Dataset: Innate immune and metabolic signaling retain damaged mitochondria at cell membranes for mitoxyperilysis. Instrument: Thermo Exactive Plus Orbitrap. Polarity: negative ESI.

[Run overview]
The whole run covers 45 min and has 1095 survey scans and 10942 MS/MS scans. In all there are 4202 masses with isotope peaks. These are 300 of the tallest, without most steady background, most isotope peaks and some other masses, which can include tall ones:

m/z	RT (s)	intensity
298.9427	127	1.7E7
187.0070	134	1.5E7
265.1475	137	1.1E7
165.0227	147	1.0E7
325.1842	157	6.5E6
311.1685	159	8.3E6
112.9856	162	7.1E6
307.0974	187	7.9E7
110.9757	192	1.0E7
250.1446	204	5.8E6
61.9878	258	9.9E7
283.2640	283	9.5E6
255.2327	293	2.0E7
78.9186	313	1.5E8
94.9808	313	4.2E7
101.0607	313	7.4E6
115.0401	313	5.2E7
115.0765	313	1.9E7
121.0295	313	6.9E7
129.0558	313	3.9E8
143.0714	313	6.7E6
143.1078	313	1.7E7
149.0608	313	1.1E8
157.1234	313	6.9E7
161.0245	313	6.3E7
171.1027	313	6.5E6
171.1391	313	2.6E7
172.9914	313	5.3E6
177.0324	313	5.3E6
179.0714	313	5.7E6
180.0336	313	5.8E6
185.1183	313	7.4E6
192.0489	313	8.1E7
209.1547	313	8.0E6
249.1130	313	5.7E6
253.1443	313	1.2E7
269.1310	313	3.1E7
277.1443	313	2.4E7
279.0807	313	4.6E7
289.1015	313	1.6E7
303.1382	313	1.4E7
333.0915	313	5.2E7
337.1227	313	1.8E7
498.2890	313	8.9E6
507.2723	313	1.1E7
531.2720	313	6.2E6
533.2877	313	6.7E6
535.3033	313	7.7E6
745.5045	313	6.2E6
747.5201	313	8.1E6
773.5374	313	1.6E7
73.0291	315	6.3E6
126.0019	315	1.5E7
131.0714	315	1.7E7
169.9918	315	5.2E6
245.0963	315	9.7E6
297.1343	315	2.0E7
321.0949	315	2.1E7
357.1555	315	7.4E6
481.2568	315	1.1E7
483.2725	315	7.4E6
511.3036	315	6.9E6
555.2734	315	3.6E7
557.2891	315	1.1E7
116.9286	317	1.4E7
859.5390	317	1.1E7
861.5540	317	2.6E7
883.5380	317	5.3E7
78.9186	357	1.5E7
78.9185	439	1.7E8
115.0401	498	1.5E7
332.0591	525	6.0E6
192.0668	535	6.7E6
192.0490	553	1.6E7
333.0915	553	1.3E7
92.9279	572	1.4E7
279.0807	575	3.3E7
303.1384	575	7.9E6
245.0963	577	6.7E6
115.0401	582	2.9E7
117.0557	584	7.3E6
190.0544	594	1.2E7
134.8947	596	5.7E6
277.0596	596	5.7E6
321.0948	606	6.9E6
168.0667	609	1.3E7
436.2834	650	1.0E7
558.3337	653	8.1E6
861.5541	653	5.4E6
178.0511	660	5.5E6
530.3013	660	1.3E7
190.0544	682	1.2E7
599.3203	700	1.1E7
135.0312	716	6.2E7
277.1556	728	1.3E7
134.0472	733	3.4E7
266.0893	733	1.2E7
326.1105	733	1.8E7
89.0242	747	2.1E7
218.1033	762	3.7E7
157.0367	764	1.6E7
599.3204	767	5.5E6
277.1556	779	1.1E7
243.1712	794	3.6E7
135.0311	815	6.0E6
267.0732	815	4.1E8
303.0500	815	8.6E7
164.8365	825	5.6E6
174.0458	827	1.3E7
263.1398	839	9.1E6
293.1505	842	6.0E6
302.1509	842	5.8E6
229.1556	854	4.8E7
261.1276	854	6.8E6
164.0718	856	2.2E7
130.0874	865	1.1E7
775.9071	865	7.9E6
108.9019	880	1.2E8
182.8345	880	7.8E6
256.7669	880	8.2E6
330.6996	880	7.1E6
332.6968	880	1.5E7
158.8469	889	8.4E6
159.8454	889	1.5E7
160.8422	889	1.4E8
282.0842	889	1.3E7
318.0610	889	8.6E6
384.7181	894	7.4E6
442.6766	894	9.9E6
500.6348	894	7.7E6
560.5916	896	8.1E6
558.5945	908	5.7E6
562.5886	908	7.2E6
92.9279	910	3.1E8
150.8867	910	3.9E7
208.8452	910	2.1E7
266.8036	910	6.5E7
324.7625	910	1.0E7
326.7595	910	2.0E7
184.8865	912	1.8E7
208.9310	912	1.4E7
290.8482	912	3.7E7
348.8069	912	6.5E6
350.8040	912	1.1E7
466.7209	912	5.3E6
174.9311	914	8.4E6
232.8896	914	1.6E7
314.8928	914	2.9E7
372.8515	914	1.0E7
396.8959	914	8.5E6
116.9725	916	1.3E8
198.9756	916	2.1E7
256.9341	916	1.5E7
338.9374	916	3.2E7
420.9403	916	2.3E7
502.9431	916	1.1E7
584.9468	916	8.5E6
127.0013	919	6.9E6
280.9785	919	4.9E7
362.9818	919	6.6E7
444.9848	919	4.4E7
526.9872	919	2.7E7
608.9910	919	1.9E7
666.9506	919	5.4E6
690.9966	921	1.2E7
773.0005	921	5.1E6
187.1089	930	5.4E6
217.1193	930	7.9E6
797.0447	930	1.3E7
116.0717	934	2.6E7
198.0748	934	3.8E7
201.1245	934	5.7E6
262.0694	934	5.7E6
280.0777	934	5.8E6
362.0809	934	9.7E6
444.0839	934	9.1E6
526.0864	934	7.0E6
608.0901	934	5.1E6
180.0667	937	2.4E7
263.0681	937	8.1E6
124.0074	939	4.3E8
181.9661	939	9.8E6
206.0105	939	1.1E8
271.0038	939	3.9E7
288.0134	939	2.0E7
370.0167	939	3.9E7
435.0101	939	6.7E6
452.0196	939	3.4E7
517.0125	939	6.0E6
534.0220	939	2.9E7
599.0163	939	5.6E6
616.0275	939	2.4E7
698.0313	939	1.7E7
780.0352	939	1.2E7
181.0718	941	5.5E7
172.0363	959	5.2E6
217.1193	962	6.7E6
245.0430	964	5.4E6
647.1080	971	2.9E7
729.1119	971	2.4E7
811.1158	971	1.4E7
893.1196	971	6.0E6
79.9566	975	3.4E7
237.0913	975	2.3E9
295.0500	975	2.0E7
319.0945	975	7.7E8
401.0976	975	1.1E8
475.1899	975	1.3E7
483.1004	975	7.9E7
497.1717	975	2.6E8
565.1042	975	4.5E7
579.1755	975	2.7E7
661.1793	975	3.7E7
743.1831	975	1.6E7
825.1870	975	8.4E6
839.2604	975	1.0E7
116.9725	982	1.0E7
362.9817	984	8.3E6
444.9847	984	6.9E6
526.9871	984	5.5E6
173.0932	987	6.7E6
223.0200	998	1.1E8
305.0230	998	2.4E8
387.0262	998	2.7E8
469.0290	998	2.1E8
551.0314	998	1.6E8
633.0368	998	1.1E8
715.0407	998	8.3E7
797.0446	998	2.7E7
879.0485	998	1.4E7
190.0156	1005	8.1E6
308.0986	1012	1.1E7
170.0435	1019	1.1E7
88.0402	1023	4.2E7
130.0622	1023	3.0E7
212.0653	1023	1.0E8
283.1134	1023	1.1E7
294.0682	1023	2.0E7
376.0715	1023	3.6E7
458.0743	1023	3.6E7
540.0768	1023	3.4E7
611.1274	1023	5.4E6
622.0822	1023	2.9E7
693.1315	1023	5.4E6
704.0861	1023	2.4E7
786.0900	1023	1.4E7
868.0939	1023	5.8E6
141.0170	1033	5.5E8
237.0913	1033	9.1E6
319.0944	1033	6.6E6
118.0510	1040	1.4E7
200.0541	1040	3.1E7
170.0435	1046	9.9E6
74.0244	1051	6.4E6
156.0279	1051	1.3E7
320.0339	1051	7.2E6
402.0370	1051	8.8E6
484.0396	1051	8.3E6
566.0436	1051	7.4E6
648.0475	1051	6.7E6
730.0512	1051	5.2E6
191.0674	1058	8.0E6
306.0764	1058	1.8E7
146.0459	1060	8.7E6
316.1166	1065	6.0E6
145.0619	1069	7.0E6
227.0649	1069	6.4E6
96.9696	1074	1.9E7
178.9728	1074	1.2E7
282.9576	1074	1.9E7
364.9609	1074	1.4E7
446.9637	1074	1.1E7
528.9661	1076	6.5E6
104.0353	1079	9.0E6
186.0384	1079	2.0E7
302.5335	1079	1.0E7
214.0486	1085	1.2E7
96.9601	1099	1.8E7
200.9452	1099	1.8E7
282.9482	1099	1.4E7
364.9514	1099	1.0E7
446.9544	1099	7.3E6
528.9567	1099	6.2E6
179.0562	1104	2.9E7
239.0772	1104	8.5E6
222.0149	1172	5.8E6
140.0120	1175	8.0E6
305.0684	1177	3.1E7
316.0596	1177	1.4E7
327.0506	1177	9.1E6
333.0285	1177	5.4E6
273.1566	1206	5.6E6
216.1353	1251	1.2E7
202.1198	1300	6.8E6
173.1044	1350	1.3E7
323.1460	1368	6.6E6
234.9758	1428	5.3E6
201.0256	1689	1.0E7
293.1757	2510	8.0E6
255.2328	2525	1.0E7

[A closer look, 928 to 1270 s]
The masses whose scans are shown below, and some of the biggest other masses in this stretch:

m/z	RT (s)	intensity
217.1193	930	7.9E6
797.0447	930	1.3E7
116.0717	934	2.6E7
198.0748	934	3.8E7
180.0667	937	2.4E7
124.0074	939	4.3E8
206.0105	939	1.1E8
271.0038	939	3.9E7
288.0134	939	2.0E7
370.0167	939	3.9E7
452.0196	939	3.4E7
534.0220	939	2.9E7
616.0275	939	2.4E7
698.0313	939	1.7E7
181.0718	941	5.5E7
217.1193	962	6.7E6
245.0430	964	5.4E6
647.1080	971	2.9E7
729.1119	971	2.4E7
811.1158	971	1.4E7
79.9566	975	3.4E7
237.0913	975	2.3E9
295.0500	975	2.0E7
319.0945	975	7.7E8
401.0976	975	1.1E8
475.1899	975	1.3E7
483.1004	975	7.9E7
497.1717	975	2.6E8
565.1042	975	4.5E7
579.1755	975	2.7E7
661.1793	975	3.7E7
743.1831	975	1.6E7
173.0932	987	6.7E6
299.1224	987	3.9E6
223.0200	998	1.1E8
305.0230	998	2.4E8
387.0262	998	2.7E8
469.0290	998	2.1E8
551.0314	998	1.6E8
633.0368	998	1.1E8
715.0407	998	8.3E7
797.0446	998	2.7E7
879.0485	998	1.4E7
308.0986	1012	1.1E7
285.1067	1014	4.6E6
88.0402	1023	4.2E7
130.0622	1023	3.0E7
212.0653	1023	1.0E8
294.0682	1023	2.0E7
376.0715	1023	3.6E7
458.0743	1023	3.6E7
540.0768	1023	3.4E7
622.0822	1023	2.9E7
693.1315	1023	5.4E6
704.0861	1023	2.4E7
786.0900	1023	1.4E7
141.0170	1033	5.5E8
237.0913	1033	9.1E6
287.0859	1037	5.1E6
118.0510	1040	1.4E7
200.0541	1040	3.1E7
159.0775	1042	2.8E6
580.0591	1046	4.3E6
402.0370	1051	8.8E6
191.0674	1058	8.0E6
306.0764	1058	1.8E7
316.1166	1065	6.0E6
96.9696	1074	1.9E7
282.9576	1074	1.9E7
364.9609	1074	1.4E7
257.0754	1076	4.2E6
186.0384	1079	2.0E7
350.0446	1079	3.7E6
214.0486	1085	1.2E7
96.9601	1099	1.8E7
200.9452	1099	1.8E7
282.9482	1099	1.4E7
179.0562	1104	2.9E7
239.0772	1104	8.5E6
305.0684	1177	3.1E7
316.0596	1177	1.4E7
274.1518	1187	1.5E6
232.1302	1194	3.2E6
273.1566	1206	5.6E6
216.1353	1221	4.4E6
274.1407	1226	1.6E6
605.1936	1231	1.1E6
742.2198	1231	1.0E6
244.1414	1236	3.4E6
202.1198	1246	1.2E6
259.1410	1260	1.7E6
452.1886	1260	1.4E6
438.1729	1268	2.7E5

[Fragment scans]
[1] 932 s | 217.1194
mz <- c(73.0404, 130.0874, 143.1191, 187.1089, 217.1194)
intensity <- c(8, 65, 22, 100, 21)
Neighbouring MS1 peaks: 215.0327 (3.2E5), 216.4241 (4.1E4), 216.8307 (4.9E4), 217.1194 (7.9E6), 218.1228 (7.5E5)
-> [M-H]- of C9H18N2O4; probably Serylleucine, CC(C)CC(NC(=O)C(N)CO)C(=O)O or a near isomer.
Peaks: 73.0404 C2H5N2O-; 130.0874 C6H12NO2-; 143.1191 C7H15N2O-; 187.1089 C8H15N2O3-; 217.1194 C9H17N2O4- precursor
Possible structures for C9H18N2O4 [M-H]- (probability): Serylleucine, CC(C)CC(NC(=O)C(N)CO)C(=O)O 39%; Ser-Ile, CCC(C)C(NC(=O)C(N)CO)C(=O)O 12%; other 49%

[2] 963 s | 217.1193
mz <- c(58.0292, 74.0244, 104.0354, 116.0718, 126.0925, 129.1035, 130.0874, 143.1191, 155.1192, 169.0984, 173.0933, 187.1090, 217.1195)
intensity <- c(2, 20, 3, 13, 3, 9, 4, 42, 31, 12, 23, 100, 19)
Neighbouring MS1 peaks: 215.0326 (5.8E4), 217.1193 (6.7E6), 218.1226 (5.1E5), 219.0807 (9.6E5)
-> Likely formula C9H18N2O4 ([M-H]-, ion C9H17N2O4-). Class: Carboxylic acids and derivatives.
Peaks: 74.0244 C2H4NO2-; 116.0718 C5H10NO2-; 129.1035 C6H13N2O-; 130.0874 C6H12NO2-; 143.1191 C7H15N2O-; 155.1192 C8H15N2O-; 169.0984 C8H13N2O2-; 173.0933 C7H13N2O3-; 187.1090 C8H15N2O3-; 217.1195 C9H17N2O4- precursor
Possible structures for C9H18N2O4 [M-H]- (probability): Leu-Ser, CC(C)CC(N)C(=O)NC(CO)C(=O)O 16%; isoleucylserine, CCC(C)C(N)C(=O)NC(CO)C(=O)O 11%; other 73%

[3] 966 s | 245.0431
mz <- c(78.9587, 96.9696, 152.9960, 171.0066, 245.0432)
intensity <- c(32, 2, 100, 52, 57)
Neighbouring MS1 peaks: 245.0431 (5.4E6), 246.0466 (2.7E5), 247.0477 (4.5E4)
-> Composition C6H14O8P-; not identified further.
Peaks: 78.9587 O3P-; 152.9960 C3H6O5P-; 171.0066 C3H8O6P-; 245.0432 C6H14O8P- precursor

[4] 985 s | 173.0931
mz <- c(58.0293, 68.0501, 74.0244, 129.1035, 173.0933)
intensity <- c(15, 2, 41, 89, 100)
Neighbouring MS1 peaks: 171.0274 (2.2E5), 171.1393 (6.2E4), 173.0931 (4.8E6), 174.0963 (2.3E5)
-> Composition C7H13N2O3-; not identified further.
Peaks: 58.0293 C2H4NO-; 74.0244 C2H4NO2-; 129.1035 C6H13N2O-; 173.0933 C7H13N2O3- precursor

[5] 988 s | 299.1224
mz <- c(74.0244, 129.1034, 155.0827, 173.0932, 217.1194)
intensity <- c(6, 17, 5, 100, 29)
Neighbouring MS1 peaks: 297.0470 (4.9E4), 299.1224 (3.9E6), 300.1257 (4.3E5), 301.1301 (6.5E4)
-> Fragments with one fitting formula: 173.0932 C7H13N2O3-, 129.1034 C6H13N2O-, 74.0244 C2H4NO2-. Formula: undetermined. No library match.

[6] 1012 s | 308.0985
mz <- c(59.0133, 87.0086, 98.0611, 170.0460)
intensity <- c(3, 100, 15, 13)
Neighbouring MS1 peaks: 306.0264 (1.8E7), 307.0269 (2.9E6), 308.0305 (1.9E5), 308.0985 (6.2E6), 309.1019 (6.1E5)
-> Neutral formula C11H19NO9 ([M-H]-); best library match N-acetylneuraminate, SMILES CC(O)=NC1C(O)CC(O)(C(=O)O)OC1C(O)C(O)CO. The spectrum does not separate it from Aceneuramic acid (CC(=O)NC(C(O)CC(=O)C(=O)O)C(O)C(O)C(O)CO).
Peaks: 59.0133 C2H3O2-; 87.0086 C3H3O3-; 98.0611 C5H8NO-; 170.0460 C7H8NO4-

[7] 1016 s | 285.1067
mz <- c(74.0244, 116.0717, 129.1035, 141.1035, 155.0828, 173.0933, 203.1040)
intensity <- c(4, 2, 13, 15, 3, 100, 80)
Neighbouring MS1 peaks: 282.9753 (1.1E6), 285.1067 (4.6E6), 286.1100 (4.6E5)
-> Fragments with one fitting formula: 173.0933 C7H13N2O3-, 141.1035 C7H13N2O-, 129.1035 C6H13N2O-. Formula: undetermined. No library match.

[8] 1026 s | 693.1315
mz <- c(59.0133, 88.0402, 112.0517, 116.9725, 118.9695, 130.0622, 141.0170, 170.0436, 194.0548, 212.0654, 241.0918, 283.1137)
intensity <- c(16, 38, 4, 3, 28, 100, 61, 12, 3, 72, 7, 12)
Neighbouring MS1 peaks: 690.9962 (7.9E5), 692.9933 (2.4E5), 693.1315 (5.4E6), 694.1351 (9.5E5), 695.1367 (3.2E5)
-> Fragments with one fitting formula: 88.0402 C3H6NO2-, 59.0133 C2H3O2-. Formula: undetermined. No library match.

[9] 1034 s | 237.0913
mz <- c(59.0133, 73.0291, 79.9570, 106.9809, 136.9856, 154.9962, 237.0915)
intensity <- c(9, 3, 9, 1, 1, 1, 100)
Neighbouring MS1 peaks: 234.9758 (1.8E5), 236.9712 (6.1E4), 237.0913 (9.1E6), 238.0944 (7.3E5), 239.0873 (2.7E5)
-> [M-H]- of C8H18N2O4S, probably 4-(2-Hydroxyethyl)-1-piperazineethanesulfonic acid, O=S(=O)(O)CCN1CCN(CCO)CC1.
Peaks: 59.0133 C2H3O2-; 73.0291 C3H5O2-; 106.9809 C2H3O3S-; 237.0915 C8H17N2O4S- precursor
Possible structures for C8H18N2O4S [M-H]- (probability): 4-(2-Hydroxyethyl)-1-piperazineethanesulfonic acid, O=S(=O)(O)CCN1CCN(CCO)CC1 86%; other 14%

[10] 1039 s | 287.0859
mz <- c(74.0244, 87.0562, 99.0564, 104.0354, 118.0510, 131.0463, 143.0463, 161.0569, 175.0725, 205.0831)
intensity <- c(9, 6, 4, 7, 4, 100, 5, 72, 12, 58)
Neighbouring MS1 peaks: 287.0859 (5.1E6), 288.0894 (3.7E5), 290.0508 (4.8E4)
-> Fragments with one fitting formula: 143.0463 C5H7N2O3-, 104.0354 C3H6NO3-, 87.0562 C3H7N2O-, 74.0244 C2H4NO2-. Formula: undetermined. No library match.

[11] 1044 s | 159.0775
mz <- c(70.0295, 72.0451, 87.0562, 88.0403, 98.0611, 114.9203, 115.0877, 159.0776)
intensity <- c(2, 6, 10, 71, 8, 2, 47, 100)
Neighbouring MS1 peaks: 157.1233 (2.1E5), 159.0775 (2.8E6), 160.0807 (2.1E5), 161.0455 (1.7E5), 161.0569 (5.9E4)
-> Level 2: alanyl-L-alanine | C6H12N2O3 | [M-H]- | CC(N)C(=O)NC(C)C(=O)O.
Peaks: 70.0295 C3H4NO-; 72.0451 C3H6NO-; 87.0562 C3H7N2O-; 88.0403 C3H6NO2-; 98.0611 C5H8NO-; 115.0877 C5H11N2O-; 159.0776 C6H11N2O3- precursor

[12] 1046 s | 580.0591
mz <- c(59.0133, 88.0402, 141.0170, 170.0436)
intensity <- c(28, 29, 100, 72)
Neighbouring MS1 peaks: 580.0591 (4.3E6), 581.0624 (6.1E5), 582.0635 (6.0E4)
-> Fragments with one fitting formula: 88.0402 C3H6NO2-, 59.0133 C2H3O2-. Formula: undetermined. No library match.

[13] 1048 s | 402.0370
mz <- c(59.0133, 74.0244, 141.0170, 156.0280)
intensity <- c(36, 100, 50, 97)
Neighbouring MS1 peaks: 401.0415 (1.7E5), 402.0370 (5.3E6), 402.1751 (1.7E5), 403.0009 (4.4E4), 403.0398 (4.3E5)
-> Fragments with one fitting formula: 74.0244 C2H4NO2-, 59.0133 C2H3O2-. Commonly read as 74.0244 (glycinate), though other structures fit. Formula: undetermined. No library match.

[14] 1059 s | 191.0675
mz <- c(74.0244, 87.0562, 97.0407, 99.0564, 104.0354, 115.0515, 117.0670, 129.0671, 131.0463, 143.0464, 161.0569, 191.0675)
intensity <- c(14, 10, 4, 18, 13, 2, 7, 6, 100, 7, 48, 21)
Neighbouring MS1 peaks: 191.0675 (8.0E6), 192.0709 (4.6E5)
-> Composition C6H11N2O5-; not identified further. Class: Carboxylic acids and derivatives.
Peaks: 74.0244 C2H4NO2-; 87.0562 C3H7N2O-; 99.0564 C4H7N2O-; 104.0354 C3H6NO3-; 117.0670 C4H9N2O2-; 129.0671 C5H9N2O2-; 131.0463 C4H7N2O3-; 143.0464 C5H7N2O3-; 161.0569 C5H9N2O4-; 191.0675 C6H11N2O5- precursor

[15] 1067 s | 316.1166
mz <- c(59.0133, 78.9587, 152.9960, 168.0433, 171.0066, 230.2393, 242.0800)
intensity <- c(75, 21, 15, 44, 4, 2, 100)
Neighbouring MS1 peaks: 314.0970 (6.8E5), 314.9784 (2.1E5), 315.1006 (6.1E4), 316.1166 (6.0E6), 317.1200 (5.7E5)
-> C8H20NO6P, seen as [M+CH3COO]-; assigned to Glycero-3-phosphocholine, C[N+](C)(C)CCOP(=O)([O-])OCC(O)CO.
Peaks: 59.0133 C2H3O2-; 78.9587 O3P- metaphosphate; 152.9960 C3H6O5P- glycerophosphate minus water; 168.0433 C4H11NO4P-; 171.0066 C3H8O6P-; 242.0800 C7H17NO6P-
Possible structures for C8H20NO6P [M+CH3COO]- (probability): Glycero-3-phosphocholine, C[N+](C)(C)CCOP(=O)([O-])OCC(O)CO 99%; other 1%

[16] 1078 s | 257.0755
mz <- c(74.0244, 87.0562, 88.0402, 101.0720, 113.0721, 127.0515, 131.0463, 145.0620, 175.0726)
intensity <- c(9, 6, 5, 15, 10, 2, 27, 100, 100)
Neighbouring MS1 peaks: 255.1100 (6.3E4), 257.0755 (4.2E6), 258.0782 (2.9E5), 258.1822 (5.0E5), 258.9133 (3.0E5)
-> Fragments with one fitting formula: 145.0620 C5H9N2O3-, 113.0721 C5H9N2O-, 101.0720 C4H9N2O-, 87.0562 C3H7N2O-, 74.0244 C2H4NO2-. Formula: undetermined. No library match.

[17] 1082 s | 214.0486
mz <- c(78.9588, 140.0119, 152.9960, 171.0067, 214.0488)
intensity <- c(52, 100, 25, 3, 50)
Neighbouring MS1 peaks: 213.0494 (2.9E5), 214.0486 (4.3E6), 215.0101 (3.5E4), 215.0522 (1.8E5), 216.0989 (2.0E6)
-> Composition C5H13NO6P-; not identified further.
Peaks: 78.9588 O3P-; 140.0119 C2H7NO4P-; 152.9960 C3H6O5P-; 214.0488 C5H13NO6P- precursor

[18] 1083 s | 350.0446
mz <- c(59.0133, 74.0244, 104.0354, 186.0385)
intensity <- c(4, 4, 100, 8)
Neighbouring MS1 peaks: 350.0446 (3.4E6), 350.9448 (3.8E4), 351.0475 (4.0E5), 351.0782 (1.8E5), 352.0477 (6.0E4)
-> Fragments with one fitting formula: 104.0354 C3H6NO3-. Candidate ion formulas, none certain: C14H12N3O6S-, score 0.10. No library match.

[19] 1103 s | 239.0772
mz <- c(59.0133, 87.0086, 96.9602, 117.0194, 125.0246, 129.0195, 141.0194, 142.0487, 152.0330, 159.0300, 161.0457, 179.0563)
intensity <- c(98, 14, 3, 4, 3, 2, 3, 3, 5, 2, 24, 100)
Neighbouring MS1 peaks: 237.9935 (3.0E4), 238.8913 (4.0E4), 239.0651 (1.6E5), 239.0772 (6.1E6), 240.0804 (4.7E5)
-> Composition C8H15O8-; not identified further. Class: Organooxygen compounds.
Peaks: 59.0133 C2H3O2-; 87.0086 C3H3O3-; 117.0194 C4H5O4-; 161.0457 C6H9O5-; 179.0563 C6H11O6-

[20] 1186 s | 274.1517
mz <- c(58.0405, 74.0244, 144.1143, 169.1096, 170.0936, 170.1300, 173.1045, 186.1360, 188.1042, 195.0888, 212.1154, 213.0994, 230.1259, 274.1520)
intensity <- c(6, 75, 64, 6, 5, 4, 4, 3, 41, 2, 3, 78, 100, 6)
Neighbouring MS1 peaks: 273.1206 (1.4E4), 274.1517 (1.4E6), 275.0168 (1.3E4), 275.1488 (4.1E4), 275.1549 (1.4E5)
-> Likely formula C10H21N5O4 ([M-H]-, ion C10H20N5O4-). Class: Carboxylic acids and derivatives.
Peaks: 74.0244 C2H4NO2-; 144.1143 C6H14N3O-; 169.1096 C7H13N4O-; 170.0936 C7H12N3O2-; 170.1300 C8H16N3O-; 188.1042 C7H14N3O3-; 213.0994 C8H13N4O3-; 230.1259 C8H16N5O3-; 274.1520 C10H20N5O4- precursor
Possible structures for C10H21N5O4 [M-H]- (probability): Arginylthreonine, CC(O)C(NC(=O)C(N)CCCNC(=N)N)C(=O)O 28%; other 72%

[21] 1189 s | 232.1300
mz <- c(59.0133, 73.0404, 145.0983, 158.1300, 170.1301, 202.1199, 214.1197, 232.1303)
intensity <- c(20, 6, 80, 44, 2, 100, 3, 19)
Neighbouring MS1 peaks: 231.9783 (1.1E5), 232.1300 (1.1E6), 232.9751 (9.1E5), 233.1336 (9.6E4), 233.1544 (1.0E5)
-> Composition C9H18N3O4-; not identified further.
Peaks: 59.0133 C2H3O2-; 73.0404 C2H5N2O-; 145.0983 C6H13N2O2-; 158.1300 C7H16N3O-; 202.1199 C8H16N3O3-; 232.1303 C9H18N3O4- precursor

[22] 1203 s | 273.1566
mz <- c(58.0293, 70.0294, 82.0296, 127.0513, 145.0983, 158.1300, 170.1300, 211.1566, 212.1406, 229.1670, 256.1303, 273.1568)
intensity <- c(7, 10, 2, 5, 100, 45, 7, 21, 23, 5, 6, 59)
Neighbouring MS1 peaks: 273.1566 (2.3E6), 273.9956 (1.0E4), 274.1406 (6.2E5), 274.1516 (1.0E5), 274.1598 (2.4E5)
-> Composition C11H21N4O4-; not identified further. Class: Carboxylic acids and derivatives.
Peaks: 58.0293 C2H4NO-; 70.0294 C3H4NO-; 127.0513 C5H7N2O2-; 145.0983 C6H13N2O2-; 158.1300 C7H16N3O-; 170.1300 C8H16N3O-; 211.1566 C10H19N4O-; 212.1406 C10H18N3O2-; 229.1670 C10H21N4O2-; 256.1303 C11H18N3O4-; 273.1568 C11H21N4O4- precursor

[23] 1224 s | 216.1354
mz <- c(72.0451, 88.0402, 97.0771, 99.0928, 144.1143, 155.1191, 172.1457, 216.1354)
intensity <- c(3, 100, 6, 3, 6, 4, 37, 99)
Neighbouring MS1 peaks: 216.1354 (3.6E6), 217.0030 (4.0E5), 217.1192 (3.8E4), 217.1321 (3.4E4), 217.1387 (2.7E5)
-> Composition C9H18N3O3-; not identified further. Class: Carboxylic acids and derivatives.
Peaks: 88.0402 C3H6NO2-; 97.0771 C5H9N2-; 144.1143 C6H14N3O-; 155.1191 C8H15N2O-; 172.1457 C8H18N3O-; 216.1354 C9H18N3O3- precursor

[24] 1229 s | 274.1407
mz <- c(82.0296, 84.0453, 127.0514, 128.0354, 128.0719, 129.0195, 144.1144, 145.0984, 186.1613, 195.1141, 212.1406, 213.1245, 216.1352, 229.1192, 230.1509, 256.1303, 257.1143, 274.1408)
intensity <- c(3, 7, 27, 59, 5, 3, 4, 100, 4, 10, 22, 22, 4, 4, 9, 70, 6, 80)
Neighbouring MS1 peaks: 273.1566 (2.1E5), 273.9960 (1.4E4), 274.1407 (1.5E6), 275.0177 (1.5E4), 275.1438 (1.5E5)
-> [M-H]- of C11H21N3O5, probably NC(CCCCNC(=O)CCC(N)C(=O)O)C(=O)O.
Peaks: 84.0453 C4H6NO-; 127.0514 C5H7N2O2-; 128.0354 C5H6NO3-; 128.0719 C6H10NO2-; 145.0984 C6H13N2O2-; 186.1613 C9H20N3O-; 195.1141 C10H15N2O2-; 212.1406 C10H18N3O2-; 213.1245 C10H17N2O3-; 230.1509 C10H20N3O3-; 256.1303 C11H18N3O4-; 257.1143 C11H17N2O5-; 274.1408 C11H20N3O5- precursor
Possible structures for C11H21N3O5 [M-H]- (probability): NC(CCCCNC(=O)CCC(N)C(=O)O)C(=O)O 73%; gamma-Glutamyllysine, NCCCCC(NC(=O)CCC(N)C(=O)O)C(=O)O 6%; other 21%

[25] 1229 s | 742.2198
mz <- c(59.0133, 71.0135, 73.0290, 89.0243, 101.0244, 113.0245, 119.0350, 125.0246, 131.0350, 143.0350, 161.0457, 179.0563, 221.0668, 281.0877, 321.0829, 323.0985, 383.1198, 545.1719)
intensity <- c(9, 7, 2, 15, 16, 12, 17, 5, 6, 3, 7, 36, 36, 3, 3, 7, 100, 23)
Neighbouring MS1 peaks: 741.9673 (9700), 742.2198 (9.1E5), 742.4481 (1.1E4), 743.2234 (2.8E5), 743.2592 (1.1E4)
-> Best formula C32H41NO19 as [M-H]-; not identified further.
Peaks: 59.0133 C2H3O2-; 71.0135 C3H3O2-; 89.0243 C3H5O3-; 101.0244 C4H5O3-; 113.0245 C5H5O3-; 119.0350 C4H7O4-; 125.0246 C6H5O3-; 131.0350 C5H7O4-; 161.0457 C6H9O5-; 179.0563 C6H11O6-; 221.0668 C8H13O7-; 323.0985 C12H19O10-; 383.1198 C14H23O12-; 545.1719 C20H33O17-

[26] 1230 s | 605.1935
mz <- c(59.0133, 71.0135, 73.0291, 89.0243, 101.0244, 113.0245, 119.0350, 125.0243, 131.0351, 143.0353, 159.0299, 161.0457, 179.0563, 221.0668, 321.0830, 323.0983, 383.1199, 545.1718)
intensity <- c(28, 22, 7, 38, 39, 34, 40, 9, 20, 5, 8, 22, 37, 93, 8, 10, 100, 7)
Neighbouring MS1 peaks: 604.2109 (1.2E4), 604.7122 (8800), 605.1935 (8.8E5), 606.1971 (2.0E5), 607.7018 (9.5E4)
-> Composition C22H37O19-; not identified further. Class: Organooxygen compounds.
Peaks: 59.0133 C2H3O2-; 71.0135 C3H3O2-; 73.0291 C3H5O2-; 89.0243 C3H5O3-; 101.0244 C4H5O3-; 113.0245 C5H5O3-; 119.0350 C4H7O4-; 125.0243 C6H5O3-; 131.0351 C5H7O4-; 143.0353 C6H7O4-; 159.0299 C6H7O5-; 161.0457 C6H9O5-; 179.0563 C6H11O6-; 221.0668 C8H13O7-; 321.0830 C12H17O10-; 323.0983 C12H19O10-; 383.1199 C14H23O12-; 545.1718 C20H33O17-

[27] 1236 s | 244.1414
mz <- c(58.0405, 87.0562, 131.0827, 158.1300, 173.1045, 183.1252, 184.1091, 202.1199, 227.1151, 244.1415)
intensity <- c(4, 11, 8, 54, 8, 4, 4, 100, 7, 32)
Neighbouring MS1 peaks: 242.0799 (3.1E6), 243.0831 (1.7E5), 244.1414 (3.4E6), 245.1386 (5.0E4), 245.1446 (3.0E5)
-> Likely formula C9H19N5O3 ([M-H]-, ion C9H18N5O3-). Class: Carboxylic acids and derivatives.
Peaks: 87.0562 C3H7N2O-; 131.0827 C5H11N2O2-; 158.1300 C7H16N3O-; 173.1045 C6H13N4O2-; 183.1252 C8H15N4O-; 202.1199 C8H16N3O3-; 227.1151 C9H15N4O3-; 244.1415 C9H18N5O3- precursor
Possible structures for C9H19N5O3 [M-H]- (probability): Arginylalanine, CC(NC(=O)C(N)CCCNC(=N)N)C(=O)O 24%; alanylarginine, CC(N)C(=O)NC(CCCN=C(N)N)C(=O)O 10%; other 66%

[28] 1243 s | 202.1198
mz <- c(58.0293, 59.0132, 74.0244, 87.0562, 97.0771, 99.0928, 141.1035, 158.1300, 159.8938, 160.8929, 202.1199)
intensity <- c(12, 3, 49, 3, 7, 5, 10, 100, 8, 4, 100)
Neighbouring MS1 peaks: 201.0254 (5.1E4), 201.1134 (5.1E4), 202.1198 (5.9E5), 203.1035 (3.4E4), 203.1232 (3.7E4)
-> Composition C8H16N3O3-; not identified further.
Peaks: 58.0293 C2H4NO-; 74.0244 C2H4NO2-; 97.0771 C5H9N2-; 99.0928 C5H11N2-; 141.1035 C7H13N2O-; 158.1300 C7H16N3O-; 202.1199 C8H16N3O3- precursor

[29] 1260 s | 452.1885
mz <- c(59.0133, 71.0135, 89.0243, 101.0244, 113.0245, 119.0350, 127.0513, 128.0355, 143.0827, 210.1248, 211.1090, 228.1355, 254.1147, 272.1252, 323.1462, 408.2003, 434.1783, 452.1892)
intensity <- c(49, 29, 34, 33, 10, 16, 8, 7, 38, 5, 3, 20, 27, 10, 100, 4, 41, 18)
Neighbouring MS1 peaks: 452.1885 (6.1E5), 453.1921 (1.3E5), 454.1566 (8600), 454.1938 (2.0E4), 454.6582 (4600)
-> Likely formula C17H31N3O11 ([M-H]-, ion C17H30N3O11-).
Peaks: 59.0133 C2H3O2-; 71.0135 C3H3O2-; 89.0243 C3H5O3-; 101.0244 C4H5O3-; 113.0245 C5H5O3-; 119.0350 C4H7O4-; 127.0513 C5H7N2O2-; 128.0355 C5H6NO3-; 143.0827 C6H11N2O2-; 210.1248 C10H16N3O2-; 228.1355 C10H18N3O3-; 254.1147 C11H16N3O4-; 272.1252 C11H18N3O5-; 323.1462 C12H23N2O8-; 434.1783 C17H28N3O10-; 452.1892 C17H30N3O11- precursor

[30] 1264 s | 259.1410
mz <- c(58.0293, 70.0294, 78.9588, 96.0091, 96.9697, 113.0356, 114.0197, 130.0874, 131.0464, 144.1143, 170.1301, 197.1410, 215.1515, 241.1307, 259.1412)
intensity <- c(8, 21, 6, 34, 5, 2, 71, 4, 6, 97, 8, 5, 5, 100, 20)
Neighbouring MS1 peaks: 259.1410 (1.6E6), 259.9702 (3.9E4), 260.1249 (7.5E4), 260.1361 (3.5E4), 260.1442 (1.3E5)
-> Composition C10H19N4O4-; not identified further.
Peaks: 58.0293 C2H4NO-; 70.0294 C3H4NO-; 96.0091 C4H2NO2-; 114.0197 C4H4NO3-; 130.0874 C6H12NO2-; 131.0464 C4H7N2O3-; 144.1143 C6H14N3O-; 170.1301 C8H16N3O-; 197.1410 C9H17N4O-; 215.1515 C9H19N4O2-; 241.1307 C10H17N4O3-; 259.1412 C10H19N4O4- precursor

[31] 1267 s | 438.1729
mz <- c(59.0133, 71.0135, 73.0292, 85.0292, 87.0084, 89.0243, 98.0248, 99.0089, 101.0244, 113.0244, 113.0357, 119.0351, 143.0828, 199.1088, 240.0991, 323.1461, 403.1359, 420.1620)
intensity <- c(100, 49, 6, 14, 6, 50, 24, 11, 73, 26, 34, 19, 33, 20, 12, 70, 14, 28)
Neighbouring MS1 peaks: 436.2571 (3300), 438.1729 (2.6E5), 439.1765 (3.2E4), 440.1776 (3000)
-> Likely formula C16H29N3O11 ([M-H]-, ion C16H28N3O11-).
Peaks: 59.0133 C2H3O2-; 71.0135 C3H3O2-; 73.0292 C3H5O2-; 85.0292 C4H5O2-; 87.0084 C3H3O3-; 89.0243 C3H5O3-; 98.0248 C4H4NO2-; 99.0089 C4H3O3-; 101.0244 C4H5O3-; 113.0244 C5H5O3-; 113.0357 C4H5N2O2-; 119.0351 C4H7O4-; 143.0828 C6H11N2O2-; 199.1088 C9H15N2O3-; 240.0991 C10H14N3O4-; 323.1461 C12H23N2O8-; 403.1359 C16H23N2O10-; 420.1620 C16H26N3O10-

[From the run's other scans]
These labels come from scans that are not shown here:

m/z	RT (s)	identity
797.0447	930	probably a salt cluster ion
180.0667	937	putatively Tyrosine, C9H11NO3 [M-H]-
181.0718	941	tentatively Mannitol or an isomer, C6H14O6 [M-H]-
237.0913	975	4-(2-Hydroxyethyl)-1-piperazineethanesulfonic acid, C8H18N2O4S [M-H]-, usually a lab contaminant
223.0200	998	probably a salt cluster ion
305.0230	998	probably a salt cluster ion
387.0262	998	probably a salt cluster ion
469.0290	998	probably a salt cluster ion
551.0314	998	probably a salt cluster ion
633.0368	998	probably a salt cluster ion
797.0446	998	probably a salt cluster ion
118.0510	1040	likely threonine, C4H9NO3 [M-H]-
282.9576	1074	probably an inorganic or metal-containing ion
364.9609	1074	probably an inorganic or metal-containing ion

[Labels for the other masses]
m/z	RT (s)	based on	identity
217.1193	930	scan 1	likely Serylleucine or an isomer, C9H18N2O4 [M-H]-
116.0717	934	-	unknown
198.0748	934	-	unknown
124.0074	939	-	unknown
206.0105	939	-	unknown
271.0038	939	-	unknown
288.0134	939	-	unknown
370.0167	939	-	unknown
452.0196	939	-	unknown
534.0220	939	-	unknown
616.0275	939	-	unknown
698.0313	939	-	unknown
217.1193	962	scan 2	probably C9H18N2O4 [M-H]-
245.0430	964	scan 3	C6H14O8P-
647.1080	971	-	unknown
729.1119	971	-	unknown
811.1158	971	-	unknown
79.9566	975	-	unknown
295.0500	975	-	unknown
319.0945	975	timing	probably [M-H+CH3COONa]- of the molecule that gives 237.0913 (C8H18N2O4S), usually a lab contaminant
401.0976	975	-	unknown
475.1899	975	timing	probably [2M-H]- of the molecule that gives 237.0913 (C8H18N2O4S), usually a lab contaminant
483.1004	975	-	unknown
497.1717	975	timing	probably [2M+Na-2H]- of the molecule that gives 237.0913 (C8H18N2O4S), usually a lab contaminant
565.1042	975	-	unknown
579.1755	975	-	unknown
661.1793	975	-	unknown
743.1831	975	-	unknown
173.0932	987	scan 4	C7H13N2O3-
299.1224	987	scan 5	unknown
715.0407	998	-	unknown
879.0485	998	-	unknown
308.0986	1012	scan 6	putatively N-acetylneuraminate or an isomer, C11H19NO9 [M-H]-
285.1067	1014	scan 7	unknown
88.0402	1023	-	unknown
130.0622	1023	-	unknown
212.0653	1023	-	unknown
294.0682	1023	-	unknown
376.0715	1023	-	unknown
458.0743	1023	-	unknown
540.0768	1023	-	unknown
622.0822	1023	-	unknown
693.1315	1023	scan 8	unknown
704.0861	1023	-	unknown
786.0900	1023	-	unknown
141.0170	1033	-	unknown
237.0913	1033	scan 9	likely 4-(2-Hydroxyethyl)-1-piperazineethanesulfonic acid, C8H18N2O4S [M-H]-, usually a lab contaminant
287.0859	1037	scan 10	unknown
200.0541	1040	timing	probably [M-H+CH3COONa]- of the molecule that gives 118.0510 (likely threonine)
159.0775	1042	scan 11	putatively alanyl-L-alanine, C6H12N2O3 [M-H]-
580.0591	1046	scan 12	unknown
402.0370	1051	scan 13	unknown
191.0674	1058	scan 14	C6H11N2O5-
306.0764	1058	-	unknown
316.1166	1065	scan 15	Glycero-3-phosphocholine, C8H20NO6P [M+CH3COO]-
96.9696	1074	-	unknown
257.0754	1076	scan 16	unknown
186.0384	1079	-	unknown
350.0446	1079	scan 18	unknown
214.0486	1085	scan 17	C5H13NO6P-
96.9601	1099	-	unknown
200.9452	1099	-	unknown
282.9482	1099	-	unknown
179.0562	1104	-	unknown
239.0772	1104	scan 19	C8H15O8-
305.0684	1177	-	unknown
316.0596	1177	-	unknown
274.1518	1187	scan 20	probably C10H21N5O4 [M-H]-
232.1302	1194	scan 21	C9H18N3O4-
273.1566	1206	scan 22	C11H21N4O4-
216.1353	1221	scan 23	C9H18N3O3-
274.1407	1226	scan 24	likely NC(CCCCNC(=O)CCC(N)C(=O)O)C(=O)O, C11H21N3O5 [M-H]-
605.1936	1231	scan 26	C22H37O19-
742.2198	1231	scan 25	probably C32H41NO19 [M-H]-
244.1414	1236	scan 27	probably C9H19N5O3 [M-H]-
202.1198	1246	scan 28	C8H16N3O3-
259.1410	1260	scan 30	C10H19N4O4-
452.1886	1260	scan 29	probably C17H31N3O11 [M-H]-
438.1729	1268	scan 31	probably C16H29N3O11 [M-H]-

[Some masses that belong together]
- At 975 s, 4 masses probably come from one molecule, 4-(2-Hydroxyethyl)-1-piperazineethanesulfonic acid (C8H18N2O4S), usually a lab contaminant: 237.0913 [M-H]-, 319.0945 [M-H+CH3COONa]-, 475.1899 [2M-H]- and 497.1717 [2M+Na-2H]-.
- At 1040 s, 2 masses probably come from one molecule, likely threonine (C4H9NO3): 118.0510 [M-H]- and 200.0541 [M-H+CH3COONa]-.